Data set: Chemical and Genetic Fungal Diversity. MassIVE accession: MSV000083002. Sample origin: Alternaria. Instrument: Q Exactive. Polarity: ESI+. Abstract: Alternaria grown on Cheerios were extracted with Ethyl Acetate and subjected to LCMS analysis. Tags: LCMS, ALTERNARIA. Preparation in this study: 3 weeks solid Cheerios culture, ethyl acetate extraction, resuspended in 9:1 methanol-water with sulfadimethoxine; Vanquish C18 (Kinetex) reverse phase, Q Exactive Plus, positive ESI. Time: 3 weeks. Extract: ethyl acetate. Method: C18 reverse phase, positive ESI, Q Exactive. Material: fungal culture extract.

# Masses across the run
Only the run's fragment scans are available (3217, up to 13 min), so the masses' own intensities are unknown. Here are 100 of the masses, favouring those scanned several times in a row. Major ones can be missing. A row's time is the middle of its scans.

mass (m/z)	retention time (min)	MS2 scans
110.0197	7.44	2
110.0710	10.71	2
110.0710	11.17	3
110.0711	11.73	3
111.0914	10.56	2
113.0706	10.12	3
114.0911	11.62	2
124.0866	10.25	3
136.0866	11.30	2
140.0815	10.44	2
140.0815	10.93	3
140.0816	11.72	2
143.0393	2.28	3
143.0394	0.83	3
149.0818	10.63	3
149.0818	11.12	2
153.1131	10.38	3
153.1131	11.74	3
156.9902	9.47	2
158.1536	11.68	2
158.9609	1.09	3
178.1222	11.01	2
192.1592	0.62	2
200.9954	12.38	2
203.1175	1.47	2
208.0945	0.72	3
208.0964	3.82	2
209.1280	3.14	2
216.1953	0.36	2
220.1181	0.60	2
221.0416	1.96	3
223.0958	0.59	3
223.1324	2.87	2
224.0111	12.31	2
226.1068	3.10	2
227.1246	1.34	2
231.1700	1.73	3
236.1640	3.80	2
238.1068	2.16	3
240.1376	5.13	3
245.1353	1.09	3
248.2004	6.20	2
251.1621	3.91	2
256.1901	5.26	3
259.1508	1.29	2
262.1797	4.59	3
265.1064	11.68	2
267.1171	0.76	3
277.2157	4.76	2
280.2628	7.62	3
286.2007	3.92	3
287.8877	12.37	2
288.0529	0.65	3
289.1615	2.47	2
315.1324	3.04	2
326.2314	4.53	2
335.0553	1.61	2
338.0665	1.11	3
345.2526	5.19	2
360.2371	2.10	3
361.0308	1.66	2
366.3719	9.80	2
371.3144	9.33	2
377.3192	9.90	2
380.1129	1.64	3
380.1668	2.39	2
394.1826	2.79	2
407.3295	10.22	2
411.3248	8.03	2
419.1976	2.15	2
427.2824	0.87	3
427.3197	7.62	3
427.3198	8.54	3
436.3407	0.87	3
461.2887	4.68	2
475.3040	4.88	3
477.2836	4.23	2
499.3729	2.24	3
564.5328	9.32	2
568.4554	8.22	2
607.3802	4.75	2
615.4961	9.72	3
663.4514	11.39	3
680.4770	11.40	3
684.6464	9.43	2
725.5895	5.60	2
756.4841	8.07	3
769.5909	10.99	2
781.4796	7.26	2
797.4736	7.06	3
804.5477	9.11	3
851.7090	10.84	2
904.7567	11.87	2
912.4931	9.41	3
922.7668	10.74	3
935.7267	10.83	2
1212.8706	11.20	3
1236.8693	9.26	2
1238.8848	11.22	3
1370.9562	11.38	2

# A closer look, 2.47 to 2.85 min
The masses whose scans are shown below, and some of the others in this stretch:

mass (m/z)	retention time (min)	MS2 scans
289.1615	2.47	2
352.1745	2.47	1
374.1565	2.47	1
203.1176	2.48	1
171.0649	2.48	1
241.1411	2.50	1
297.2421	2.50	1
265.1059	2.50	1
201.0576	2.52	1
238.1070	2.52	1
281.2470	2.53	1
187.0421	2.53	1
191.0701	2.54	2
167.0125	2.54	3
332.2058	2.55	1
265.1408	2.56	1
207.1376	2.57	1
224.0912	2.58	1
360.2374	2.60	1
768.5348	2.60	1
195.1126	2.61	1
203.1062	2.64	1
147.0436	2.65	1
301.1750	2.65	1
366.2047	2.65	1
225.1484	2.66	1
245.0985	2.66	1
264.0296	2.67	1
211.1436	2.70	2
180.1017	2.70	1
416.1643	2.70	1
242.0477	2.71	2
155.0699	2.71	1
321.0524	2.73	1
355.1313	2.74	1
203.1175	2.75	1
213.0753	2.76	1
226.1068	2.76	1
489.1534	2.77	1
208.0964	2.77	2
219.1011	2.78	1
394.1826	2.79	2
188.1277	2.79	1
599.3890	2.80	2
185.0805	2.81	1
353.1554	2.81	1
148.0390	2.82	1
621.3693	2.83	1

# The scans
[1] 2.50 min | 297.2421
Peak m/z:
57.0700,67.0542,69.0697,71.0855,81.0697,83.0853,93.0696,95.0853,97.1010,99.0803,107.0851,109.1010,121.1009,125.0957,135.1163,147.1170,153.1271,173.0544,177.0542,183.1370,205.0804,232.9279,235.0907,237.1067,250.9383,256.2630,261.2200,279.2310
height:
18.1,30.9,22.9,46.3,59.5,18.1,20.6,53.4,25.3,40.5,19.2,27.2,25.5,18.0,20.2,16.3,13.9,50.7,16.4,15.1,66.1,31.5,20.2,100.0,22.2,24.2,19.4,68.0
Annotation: Composition C18H33O3+; not identified further.
Assigned peaks: m/z 279.2310 C18H31O2+ loss of H2O; m/z 261.2200 C18H29O+ loss of 2 H2O; m/z 183.1370 C11H19O2+ loss of C7H14O; m/z 153.1271 C10H17O+ loss of C8H16O2; m/z 147.1170 C11H15+; m/z 135.1163 C10H15+ loss of C8H18O3; m/z 125.0957 C8H13O+ loss of C10H20O2; m/z 109.1010 C8H13+ loss of C10H20O3; m/z 107.0851 C8H11+ loss of C10H22O3; m/z 99.0803 C6H11O+ loss of C12H22O2; m/z 97.1010 C7H13+; m/z 95.0853 C7H11+; m/z 93.0696 C7H9+; m/z 83.0853 C6H11+; m/z 81.0697 C6H9+; m/z 71.0855 C5H11+; m/z 69.0697 C5H9+; m/z 67.0542 C5H7+; m/z 57.0700 C4H9+

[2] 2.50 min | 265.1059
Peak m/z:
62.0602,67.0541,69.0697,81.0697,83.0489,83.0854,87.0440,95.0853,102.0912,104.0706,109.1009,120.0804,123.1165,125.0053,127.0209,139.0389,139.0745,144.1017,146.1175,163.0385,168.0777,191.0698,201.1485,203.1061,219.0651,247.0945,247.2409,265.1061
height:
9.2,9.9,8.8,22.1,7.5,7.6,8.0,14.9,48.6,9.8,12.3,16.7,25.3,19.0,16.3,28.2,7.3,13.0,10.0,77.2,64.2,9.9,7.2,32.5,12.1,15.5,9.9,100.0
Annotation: Neutral losses: H2O to 247.0945, C2H6O to 219.0651. Small ions: 146.1175 C7H16NO2+, 144.1017 C7H14NO2+, 139.0389 C7H7O3+, 123.1165 C9H15+, 120.0804 C8H10N+, 109.1009 C8H13+, 104.0706 C4H10NO2+, 102.0912 C5H12NO+, 95.0853 C7H11+, 87.0440 C4H7O2+, 83.0854 C6H11+, 83.0489 C5H7O+, 81.0697 C6H9+, 69.0697 C5H9+, 67.0541 C5H7+, 62.0602 C2H8NO+. No formula scored well. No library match.

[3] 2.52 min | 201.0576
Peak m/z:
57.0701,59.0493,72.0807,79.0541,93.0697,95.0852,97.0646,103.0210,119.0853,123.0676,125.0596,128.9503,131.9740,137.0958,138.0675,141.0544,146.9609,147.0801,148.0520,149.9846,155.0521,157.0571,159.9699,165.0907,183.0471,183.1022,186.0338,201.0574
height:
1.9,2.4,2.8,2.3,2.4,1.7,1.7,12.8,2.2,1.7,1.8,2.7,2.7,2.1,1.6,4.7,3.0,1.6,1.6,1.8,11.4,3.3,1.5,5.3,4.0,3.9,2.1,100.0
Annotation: Ion formula probably C9H13O3S+. The call may need more than this one scan.
Candidates for C9H12O3S [M+H]+, with the chance of each: 0.05 1,4-dimethoxy-2-methylsulfinylbenzene, COc1ccc(OC)c(S(C)=O)c1; 0.05 1,2-dimethoxy-4-methylsulfinylbenzene, COc1ccc(S(C)=O)cc1OC; 0.90 other
Assigned peaks: m/z 201.0574 C9H13O3S+ precursor; m/z 186.0338 C8H10O3S+•; m/z 183.0471 C9H11O2S+ loss of H2O; m/z 155.0521 C8H11OS+ loss of CH2O2; m/z 148.0520 C9H8O2+•; m/z 141.0544 C7H9O3+ loss of C2H4S; m/z 138.0675 C8H10O2+•; m/z 137.0958 C9H13O+ loss of O2S; m/z 125.0596 C7H9O2+ loss of C2H4OS; m/z 119.0853 C9H11+ loss of H2O3S; m/z 103.0210 C4H7OS+ loss of C5H6O2; m/z 97.0646 C6H9O+ loss of C3H4O2S; m/z 95.0852 C7H11+ loss of C2H2O3S; m/z 93.0697 C7H9+ loss of C2H4O3S; m/z 79.0541 C6H7+ loss of C3H6O3S; m/z 59.0493 C3H7O+ loss of C6H6O2S; m/z 57.0701 C4H9+ loss of C5H4O3S

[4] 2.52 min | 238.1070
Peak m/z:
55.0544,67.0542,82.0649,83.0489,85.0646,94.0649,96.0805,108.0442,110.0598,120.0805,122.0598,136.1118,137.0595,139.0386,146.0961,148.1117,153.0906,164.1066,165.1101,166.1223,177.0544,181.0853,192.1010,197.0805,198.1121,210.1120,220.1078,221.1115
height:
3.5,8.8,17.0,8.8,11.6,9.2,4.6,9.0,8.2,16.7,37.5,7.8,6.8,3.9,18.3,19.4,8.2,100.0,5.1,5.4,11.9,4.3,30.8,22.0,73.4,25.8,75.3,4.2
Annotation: Composition C12H16NO4+; not identified further.
Candidates for C12H15NO4 [M+H]+, with the chance of each: 0.13 CC1OC(=O)C(n2c(C=O)ccc2CO)C1C; 0.87 other
Assigned peaks: m/z 210.1120 C11H16NO3+ loss of CO; m/z 197.0805 C10H13O4+ loss of C2H3N; m/z 192.1010 C11H14NO2+ loss of CH2O2; m/z 181.0853 C10H13O3+ loss of C2H3NO; m/z 177.0544 C10H9O3+ loss of C2H7NO; m/z 166.1223 C10H16NO+ loss of C2O3; m/z 164.1066 C10H14NO+ loss of C2H2O3; m/z 153.0906 C9H13O2+ loss of C3H3NO2; m/z 148.1117 C10H14N+ loss of C2H2O4; m/z 146.0961 C10H12N+ loss of C2H4O4; m/z 137.0595 C8H9O2+ loss of C4H7NO2; m/z 136.1118 C9H14N+ loss of C3H2O4; m/z 122.0598 C7H8NO+ loss of C5H8O3; m/z 120.0805 C8H10N+ loss of C4H6O4; m/z 110.0598 C6H8NO+ loss of C6H8O3; m/z 108.0442 C6H6NO+ loss of C6H10O3; m/z 96.0805 C6H10N+ loss of C6H6O4; m/z 94.0649 C6H8N+ loss of C6H8O4; m/z 85.0646 C5H9O+ loss of C7H7NO3; m/z 83.0489 C5H7O+ loss of C7H9NO3; m/z 82.0649 C5H8N+ loss of C7H8O4; m/z 67.0542 C5H7+ loss of C7H9NO4

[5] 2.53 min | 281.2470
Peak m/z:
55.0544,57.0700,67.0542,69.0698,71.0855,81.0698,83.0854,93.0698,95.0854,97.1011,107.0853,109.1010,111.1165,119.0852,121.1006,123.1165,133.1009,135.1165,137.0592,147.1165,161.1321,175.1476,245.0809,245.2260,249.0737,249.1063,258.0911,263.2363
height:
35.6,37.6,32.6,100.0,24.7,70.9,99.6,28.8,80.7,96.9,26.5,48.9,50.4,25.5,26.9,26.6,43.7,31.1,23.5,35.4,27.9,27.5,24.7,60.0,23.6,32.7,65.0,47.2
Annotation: Composition C18H33O2+; not identified further. Class: Fatty Acyls.
Assigned peaks: m/z 263.2363 C18H31O+ loss of H2O; m/z 245.2260 C18H29+ loss of 2 H2O; m/z 147.1165 C11H15+; m/z 135.1165 C10H15+ loss of C8H18O2; m/z 133.1009 C10H13+; m/z 123.1165 C9H15+ loss of C9H18O2; m/z 119.0852 C9H11+; m/z 111.1165 C8H15+ loss of C10H18O2; m/z 109.1010 C8H13+ loss of C10H20O2; m/z 107.0853 C8H11+ loss of C10H22O2; m/z 97.1011 C7H13+ loss of C11H20O2; m/z 95.0854 C7H11+ loss of C11H22O2; m/z 93.0698 C7H9+ loss of C11H24O2; m/z 83.0854 C6H11+ loss of C12H22O2; m/z 81.0698 C6H9+; m/z 71.0855 C5H11+; m/z 69.0698 C5H9+; m/z 67.0542 C5H7+; m/z 57.0700 C4H9+; m/z 55.0544 C4H7+

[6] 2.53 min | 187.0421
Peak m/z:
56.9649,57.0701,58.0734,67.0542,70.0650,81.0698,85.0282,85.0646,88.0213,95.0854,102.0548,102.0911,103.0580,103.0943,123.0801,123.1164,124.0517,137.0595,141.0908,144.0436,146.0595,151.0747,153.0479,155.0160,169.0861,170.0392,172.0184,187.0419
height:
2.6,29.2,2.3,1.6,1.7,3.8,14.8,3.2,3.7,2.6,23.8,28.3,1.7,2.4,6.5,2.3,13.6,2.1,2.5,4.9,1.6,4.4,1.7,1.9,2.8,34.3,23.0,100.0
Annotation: Ion formula probably C8H11O3S+. The call may need more than this one scan.
Candidates for C8H10O3S [M+H]+, with the chance of each: 0.11 COc1cc([S+](C)[O-])ccc1O (in silico); 0.89 other
Assigned peaks: m/z 187.0419 C8H11O3S+ precursor; m/z 172.0184 C7H8O3S+•; m/z 170.0392 C8H10O2S+•; m/z 155.0160 C7H7O2S+ loss of CH4O; m/z 137.0595 C8H9O2+ loss of H2OS; m/z 124.0517 C7H8O2+•; m/z 123.0801 C8H11O+ loss of O2S; m/z 95.0854 C7H11+ loss of CO3S; m/z 85.0646 C5H9O+ loss of C3H2O2S; m/z 85.0282 C4H5O2+ loss of C4H6OS; m/z 81.0698 C6H9+ loss of C2H2O3S; m/z 67.0542 C5H7+ loss of C3H4O3S; m/z 57.0701 C4H9+ loss of C4H2O3S

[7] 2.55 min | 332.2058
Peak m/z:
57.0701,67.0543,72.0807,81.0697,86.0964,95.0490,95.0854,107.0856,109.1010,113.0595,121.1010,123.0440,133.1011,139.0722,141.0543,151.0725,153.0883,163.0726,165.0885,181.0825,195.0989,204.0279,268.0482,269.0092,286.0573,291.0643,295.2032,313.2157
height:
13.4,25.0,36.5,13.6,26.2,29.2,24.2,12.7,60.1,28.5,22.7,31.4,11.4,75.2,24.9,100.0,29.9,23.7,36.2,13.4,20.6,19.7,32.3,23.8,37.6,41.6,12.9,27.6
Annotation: Ion formula probably C16H30NO6+. A better scan would help confirm this. Some main peaks are unassigned, so the spectrum may be mixed.

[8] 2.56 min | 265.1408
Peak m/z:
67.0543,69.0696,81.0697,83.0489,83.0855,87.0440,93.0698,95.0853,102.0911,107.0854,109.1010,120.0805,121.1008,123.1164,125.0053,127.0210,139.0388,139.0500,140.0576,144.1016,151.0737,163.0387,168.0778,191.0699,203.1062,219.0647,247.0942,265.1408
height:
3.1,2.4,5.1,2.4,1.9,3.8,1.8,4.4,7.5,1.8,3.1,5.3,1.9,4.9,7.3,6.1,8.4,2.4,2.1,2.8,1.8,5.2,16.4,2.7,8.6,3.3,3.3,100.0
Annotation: Small ions: 144.1016 C7H14NO2+, 123.1164 C9H15+, 120.0805 C8H10N+, 109.1010 C8H13+, 107.0854 C8H11+, 102.0911 C5H12NO+, 95.0853 C7H11+, 93.0698 C7H9+, 87.0440 C4H7O2+, 83.0855 C6H11+, 83.0489 C5H7O+, 81.0697 C6H9+, 69.0696 C5H9+, 67.0543 C5H7+. No formula scored well. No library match.

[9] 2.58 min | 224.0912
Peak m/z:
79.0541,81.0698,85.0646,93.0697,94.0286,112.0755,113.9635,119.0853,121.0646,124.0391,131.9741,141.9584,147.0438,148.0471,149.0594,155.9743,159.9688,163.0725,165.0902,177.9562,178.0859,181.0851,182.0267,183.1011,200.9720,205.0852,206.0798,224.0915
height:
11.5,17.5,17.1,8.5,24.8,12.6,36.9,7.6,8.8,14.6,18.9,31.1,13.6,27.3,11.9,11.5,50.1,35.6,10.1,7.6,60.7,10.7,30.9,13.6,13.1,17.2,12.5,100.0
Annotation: Ion formula probably C11H14NO4+.
Assigned peaks: m/z 224.0915 C11H14NO4+ precursor; m/z 206.0798 C11H12NO3+ loss of H2O; m/z 181.0851 C10H13O3+ loss of HNCO; m/z 178.0859 C10H12NO2+ loss of CH2O2; m/z 165.0902 C10H13O2+ loss of CHNO2; m/z 149.0594 C9H9O2+ loss of C2H5NO2; m/z 147.0438 C9H7O2+ loss of C2H7NO2; m/z 124.0391 C6H6NO2+ loss of C5H8O2; m/z 121.0646 C8H9O+ loss of C3H5NO3; m/z 119.0853 C9H11+ loss of C2H3NO4; m/z 112.0755 C6H10NO+ loss of C5H4O3; m/z 94.0286 C5H4NO+ loss of C6H10O3; m/z 93.0697 C7H9+ loss of C4H5NO4; m/z 85.0646 C5H9O+ loss of C6H5NO3; m/z 81.0698 C6H9+ loss of C5H5NO4; m/z 79.0541 C6H7+ loss of C5H7NO4

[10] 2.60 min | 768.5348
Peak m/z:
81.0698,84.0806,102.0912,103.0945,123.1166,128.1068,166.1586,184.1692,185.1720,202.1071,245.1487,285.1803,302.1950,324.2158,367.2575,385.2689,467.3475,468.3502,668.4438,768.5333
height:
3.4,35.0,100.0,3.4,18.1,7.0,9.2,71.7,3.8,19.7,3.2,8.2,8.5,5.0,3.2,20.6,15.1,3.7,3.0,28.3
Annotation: Small ions: 166.1586 C11H20N+, 128.1068 C7H14NO+, 123.1166 C9H15+, 102.0912 C5H12NO+, 84.0806 C5H10N+. No formula scored well. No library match.

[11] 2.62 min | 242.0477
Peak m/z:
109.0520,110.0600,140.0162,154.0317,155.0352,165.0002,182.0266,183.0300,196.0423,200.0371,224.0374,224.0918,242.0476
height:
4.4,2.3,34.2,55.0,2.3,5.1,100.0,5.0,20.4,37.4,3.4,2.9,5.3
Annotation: Ion C10H12NO4S+, likely [M+H]+ of C10H11NO4S; structure open.
Candidates for C10H11NO4S [M+H]+, with the chance of each: 0.15 2-(5-acetamido-2-hydroxyphenyl)sulfanylacetic acid, CC(=O)Nc1ccc(O)c(SCC(=O)O)c1; 0.09 CC(=O)Nc1cc(SCC(=O)O)ccc1O (in silico); 0.76 other
Assigned peaks: m/z 242.0476 C10H12NO4S+ precursor; m/z 200.0371 C8H10NO3S+ loss of C2H2O; m/z 196.0423 C9H10NO2S+ loss of CH2O2; m/z 182.0266 C8H8NO2S+ loss of C2H4O2; m/z 165.0002 C8H5O2S+ loss of C2H7NO2; m/z 154.0317 C7H8NOS+ loss of C3H4O3; m/z 140.0162 C6H6NOS+ loss of C4H6O3

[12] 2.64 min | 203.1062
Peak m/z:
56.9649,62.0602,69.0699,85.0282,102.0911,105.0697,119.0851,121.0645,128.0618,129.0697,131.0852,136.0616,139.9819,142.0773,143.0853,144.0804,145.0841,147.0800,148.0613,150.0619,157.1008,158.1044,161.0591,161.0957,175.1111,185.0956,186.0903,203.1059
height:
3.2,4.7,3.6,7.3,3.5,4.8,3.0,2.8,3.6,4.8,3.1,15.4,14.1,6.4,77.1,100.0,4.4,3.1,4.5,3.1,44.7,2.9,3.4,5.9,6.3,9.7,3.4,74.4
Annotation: Composition C13H15O2+; not identified further.

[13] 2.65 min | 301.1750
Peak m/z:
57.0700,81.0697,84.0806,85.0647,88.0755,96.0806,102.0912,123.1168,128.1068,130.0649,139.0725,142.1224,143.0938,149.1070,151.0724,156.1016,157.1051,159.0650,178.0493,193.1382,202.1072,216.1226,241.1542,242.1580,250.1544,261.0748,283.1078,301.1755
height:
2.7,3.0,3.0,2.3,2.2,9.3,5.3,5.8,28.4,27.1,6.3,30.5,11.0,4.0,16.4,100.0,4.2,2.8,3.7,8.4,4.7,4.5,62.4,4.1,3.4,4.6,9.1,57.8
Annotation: Neutral losses: C2H4O2 to 241.1542. Ranked ion formulas (unconfirmed): C14H25N2O5+ 0.89. If right, neutral C14H24N2O5, [M+H]+. If C14H25N2O5+: assigned product ions: 241.1542 C12H21N2O3+, 216.1226 C10H18NO4+, 202.1072 C9H16NO4+, 156.1016 C8H14NO2+, 149.1070 C9H13N2+, 142.1224 C8H16NO+, 130.0649 C9H8N+, 128.1068 C7H14NO+, 123.1168 C9H15+, 102.0912 C5H12NO+, 96.0806 C6H10N+. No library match.

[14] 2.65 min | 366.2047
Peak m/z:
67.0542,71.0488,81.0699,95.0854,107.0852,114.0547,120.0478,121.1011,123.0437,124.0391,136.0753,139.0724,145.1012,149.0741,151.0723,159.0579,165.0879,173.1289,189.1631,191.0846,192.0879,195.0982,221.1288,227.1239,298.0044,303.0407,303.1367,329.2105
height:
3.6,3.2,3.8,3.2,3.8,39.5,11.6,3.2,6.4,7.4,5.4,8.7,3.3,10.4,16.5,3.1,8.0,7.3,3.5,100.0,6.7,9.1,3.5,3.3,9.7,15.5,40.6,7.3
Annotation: Small ions: 136.0753 C8H10NO+, 124.0391 C6H6NO2+, 123.0437 C7H7O2+, 114.0547 C5H8NO2+. Ranked ion formulas (unconfirmed): C23H28NO3+ 0.17. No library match.

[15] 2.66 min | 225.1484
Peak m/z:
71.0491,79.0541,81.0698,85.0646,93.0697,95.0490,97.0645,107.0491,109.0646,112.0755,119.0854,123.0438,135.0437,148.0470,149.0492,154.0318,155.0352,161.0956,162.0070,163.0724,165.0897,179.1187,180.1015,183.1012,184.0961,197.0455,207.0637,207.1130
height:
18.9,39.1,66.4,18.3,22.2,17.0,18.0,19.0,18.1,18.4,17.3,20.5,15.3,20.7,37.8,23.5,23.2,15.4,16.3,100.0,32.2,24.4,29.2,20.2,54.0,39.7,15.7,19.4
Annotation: Composition C13H21O3+; not identified further. A better scan would help confirm this.

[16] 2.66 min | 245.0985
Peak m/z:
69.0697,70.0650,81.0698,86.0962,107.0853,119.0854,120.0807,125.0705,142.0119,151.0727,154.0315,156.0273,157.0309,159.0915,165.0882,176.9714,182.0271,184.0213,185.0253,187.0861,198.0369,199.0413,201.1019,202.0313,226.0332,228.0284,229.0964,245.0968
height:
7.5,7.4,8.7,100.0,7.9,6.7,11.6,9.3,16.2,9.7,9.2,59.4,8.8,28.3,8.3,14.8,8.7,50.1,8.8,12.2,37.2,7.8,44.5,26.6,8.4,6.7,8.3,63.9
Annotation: Small ions: 125.0705 C6H9N2O+, 119.0854 C9H11+, 107.0853 C8H11+, 81.0698 C6H9+, 69.0697 C5H9+. No formula scored well. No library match.

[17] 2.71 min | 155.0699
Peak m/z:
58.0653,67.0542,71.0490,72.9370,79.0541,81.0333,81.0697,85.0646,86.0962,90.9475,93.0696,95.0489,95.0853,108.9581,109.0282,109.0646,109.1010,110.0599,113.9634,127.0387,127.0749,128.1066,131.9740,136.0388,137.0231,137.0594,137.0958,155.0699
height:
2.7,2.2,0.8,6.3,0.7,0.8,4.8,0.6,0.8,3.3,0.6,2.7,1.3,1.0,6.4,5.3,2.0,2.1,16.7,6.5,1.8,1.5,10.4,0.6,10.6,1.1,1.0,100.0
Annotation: Ion C8H11O3+, likely [M+H]+ of C8H10O3; structure open.

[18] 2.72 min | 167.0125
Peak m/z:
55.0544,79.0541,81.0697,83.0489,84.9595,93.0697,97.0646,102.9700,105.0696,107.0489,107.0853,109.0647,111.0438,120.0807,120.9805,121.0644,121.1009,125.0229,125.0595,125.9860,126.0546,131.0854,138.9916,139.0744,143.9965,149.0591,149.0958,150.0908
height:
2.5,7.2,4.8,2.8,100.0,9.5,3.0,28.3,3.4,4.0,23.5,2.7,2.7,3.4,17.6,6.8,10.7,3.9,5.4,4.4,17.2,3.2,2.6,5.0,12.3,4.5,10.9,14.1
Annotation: Likely calcium adduct ion: CaC5H7N2O2+. A better scan would help confirm this.

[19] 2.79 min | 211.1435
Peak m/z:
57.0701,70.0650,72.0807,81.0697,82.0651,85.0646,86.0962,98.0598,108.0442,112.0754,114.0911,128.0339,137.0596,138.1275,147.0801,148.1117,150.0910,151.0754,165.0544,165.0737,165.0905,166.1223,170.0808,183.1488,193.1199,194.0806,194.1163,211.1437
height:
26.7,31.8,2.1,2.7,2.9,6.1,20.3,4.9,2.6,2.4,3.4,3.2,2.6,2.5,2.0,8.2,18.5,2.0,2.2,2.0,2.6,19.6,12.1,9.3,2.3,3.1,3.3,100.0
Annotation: Ion C11H19N2O2+, likely [M+H]+ of C11H18N2O2; structure open.
Candidates for C11H18N2O2 [M+H]+, with the chance of each: 0.29 Cyclo(proline-leucine), CC(C)CC1NC(=O)C2CCCN2C1=O; 0.04 CC(C)CC1C(=O)NC2CCCN2C1=O; 0.67 other
Assigned peaks: m/z 211.1437 C11H19N2O2+ precursor; m/z 194.1163 C11H16NO2+ loss of NH3; m/z 183.1488 C10H19N2O+ loss of CO; m/z 166.1223 C10H16NO+ loss of CH3NO; m/z 165.0905 C10H13O2+ loss of CH6N2; m/z 151.0754 C9H11O2+ loss of C2H8N2; m/z 150.0910 C9H12NO+ loss of C2H7NO; m/z 148.1117 C10H14N+ loss of CH5NO2; m/z 147.0801 C10H11O+; m/z 138.1275 C9H16N+ loss of C2H3NO2; m/z 137.0596 C8H9O2+ loss of C3H10N2; m/z 114.0911 C6H12NO+ loss of C5H7NO; m/z 112.0754 C6H10NO+ loss of C5H9NO; m/z 108.0442 C6H6NO+ loss of C5H13NO; m/z 98.0598 C5H8NO+ loss of C6H11NO; m/z 86.0962 C5H12N+ loss of C6H7NO2; m/z 85.0646 C5H9O+ loss of C6H10N2O; m/z 82.0651 C5H8N+ loss of C6H11NO2; m/z 81.0697 C6H9+ loss of C5H10N2O2; m/z 72.0807 C4H10N+ loss of C7H9NO2; m/z 70.0650 C4H8N+ loss of C7H11NO2; m/z 57.0701 C4H9+ loss of C7H10N2O2

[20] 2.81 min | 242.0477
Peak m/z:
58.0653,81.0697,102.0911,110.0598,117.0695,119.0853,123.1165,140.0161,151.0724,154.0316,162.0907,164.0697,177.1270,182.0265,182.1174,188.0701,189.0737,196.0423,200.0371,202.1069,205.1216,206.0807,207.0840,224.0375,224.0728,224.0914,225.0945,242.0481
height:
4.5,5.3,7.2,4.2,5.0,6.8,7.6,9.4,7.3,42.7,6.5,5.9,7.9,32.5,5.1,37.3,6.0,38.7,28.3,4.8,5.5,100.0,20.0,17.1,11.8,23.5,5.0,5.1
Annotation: Composition C10H12NO4S+; not identified further. Some main peaks are unassigned, so the spectrum may be mixed.

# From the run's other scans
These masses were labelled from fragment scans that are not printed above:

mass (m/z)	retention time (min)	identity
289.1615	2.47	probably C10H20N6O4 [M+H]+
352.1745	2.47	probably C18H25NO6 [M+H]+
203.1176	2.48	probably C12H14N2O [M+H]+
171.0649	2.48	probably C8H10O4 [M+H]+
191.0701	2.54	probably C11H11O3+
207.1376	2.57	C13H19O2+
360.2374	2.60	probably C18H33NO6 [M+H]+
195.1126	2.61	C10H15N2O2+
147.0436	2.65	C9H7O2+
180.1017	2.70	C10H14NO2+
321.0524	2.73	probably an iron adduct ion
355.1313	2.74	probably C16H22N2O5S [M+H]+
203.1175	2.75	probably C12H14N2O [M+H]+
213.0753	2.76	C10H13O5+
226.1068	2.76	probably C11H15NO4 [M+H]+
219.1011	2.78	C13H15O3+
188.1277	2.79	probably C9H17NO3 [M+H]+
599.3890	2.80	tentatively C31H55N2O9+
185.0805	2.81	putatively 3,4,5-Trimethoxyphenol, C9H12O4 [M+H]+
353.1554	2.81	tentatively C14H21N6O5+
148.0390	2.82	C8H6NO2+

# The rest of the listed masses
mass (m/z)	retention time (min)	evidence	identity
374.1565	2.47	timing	probably [M+Na]+ of the molecule that gives 352.1745 (C18H25NO6)
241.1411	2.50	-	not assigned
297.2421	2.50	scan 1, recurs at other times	C18H33O3+ (perhaps background, or a peak's tail)
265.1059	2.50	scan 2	not assigned
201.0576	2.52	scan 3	tentatively C9H13O3S+
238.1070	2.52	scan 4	C12H16NO4+
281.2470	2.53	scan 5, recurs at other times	C18H33O2+ (perhaps background, or a peak's tail)
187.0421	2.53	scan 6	tentatively C8H11O3S+
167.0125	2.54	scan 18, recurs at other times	probably a calcium adduct ion (perhaps background, or a peak's tail)
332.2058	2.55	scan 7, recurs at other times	tentatively C16H30NO6+ (the spectrum may be mixed) (perhaps background, or a peak's tail)
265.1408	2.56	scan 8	not assigned
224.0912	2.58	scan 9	tentatively C11H14NO4+
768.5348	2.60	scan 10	not assigned
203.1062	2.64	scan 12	probably C13H15O2+
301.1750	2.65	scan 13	not assigned
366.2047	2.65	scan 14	not assigned
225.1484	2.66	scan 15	probably C13H21O3+
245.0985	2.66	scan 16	not assigned
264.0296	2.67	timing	probably [M+Na]+ of the molecule that gives 242.0477 (C10H11NO4S)
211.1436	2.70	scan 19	probably C11H18N2O2 [M+H]+
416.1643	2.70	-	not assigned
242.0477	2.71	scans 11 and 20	probably C10H11NO4S [M+H]+
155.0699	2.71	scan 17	probably C8H10O3 [M+H]+
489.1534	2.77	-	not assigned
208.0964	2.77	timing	probably [M+H-H2O]+ of the molecule that gives 226.1068 (C11H15NO4)
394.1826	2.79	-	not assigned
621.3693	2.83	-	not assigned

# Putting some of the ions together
- At 2.47 min, 2 masses probably come from one molecule, C18H25NO6: 352.1745 [M+H]+ and 374.1565 [M+Na]+.
- At 2.71 min, 2 masses probably come from one molecule, C10H11NO4S: 242.0477 [M+H]+ and 264.0296 [M+Na]+.
- At 2.76 min, 2 masses probably come from one molecule, C11H15NO4: 226.1068 [M+H]+ and 208.0964 [M+H-H2O]+.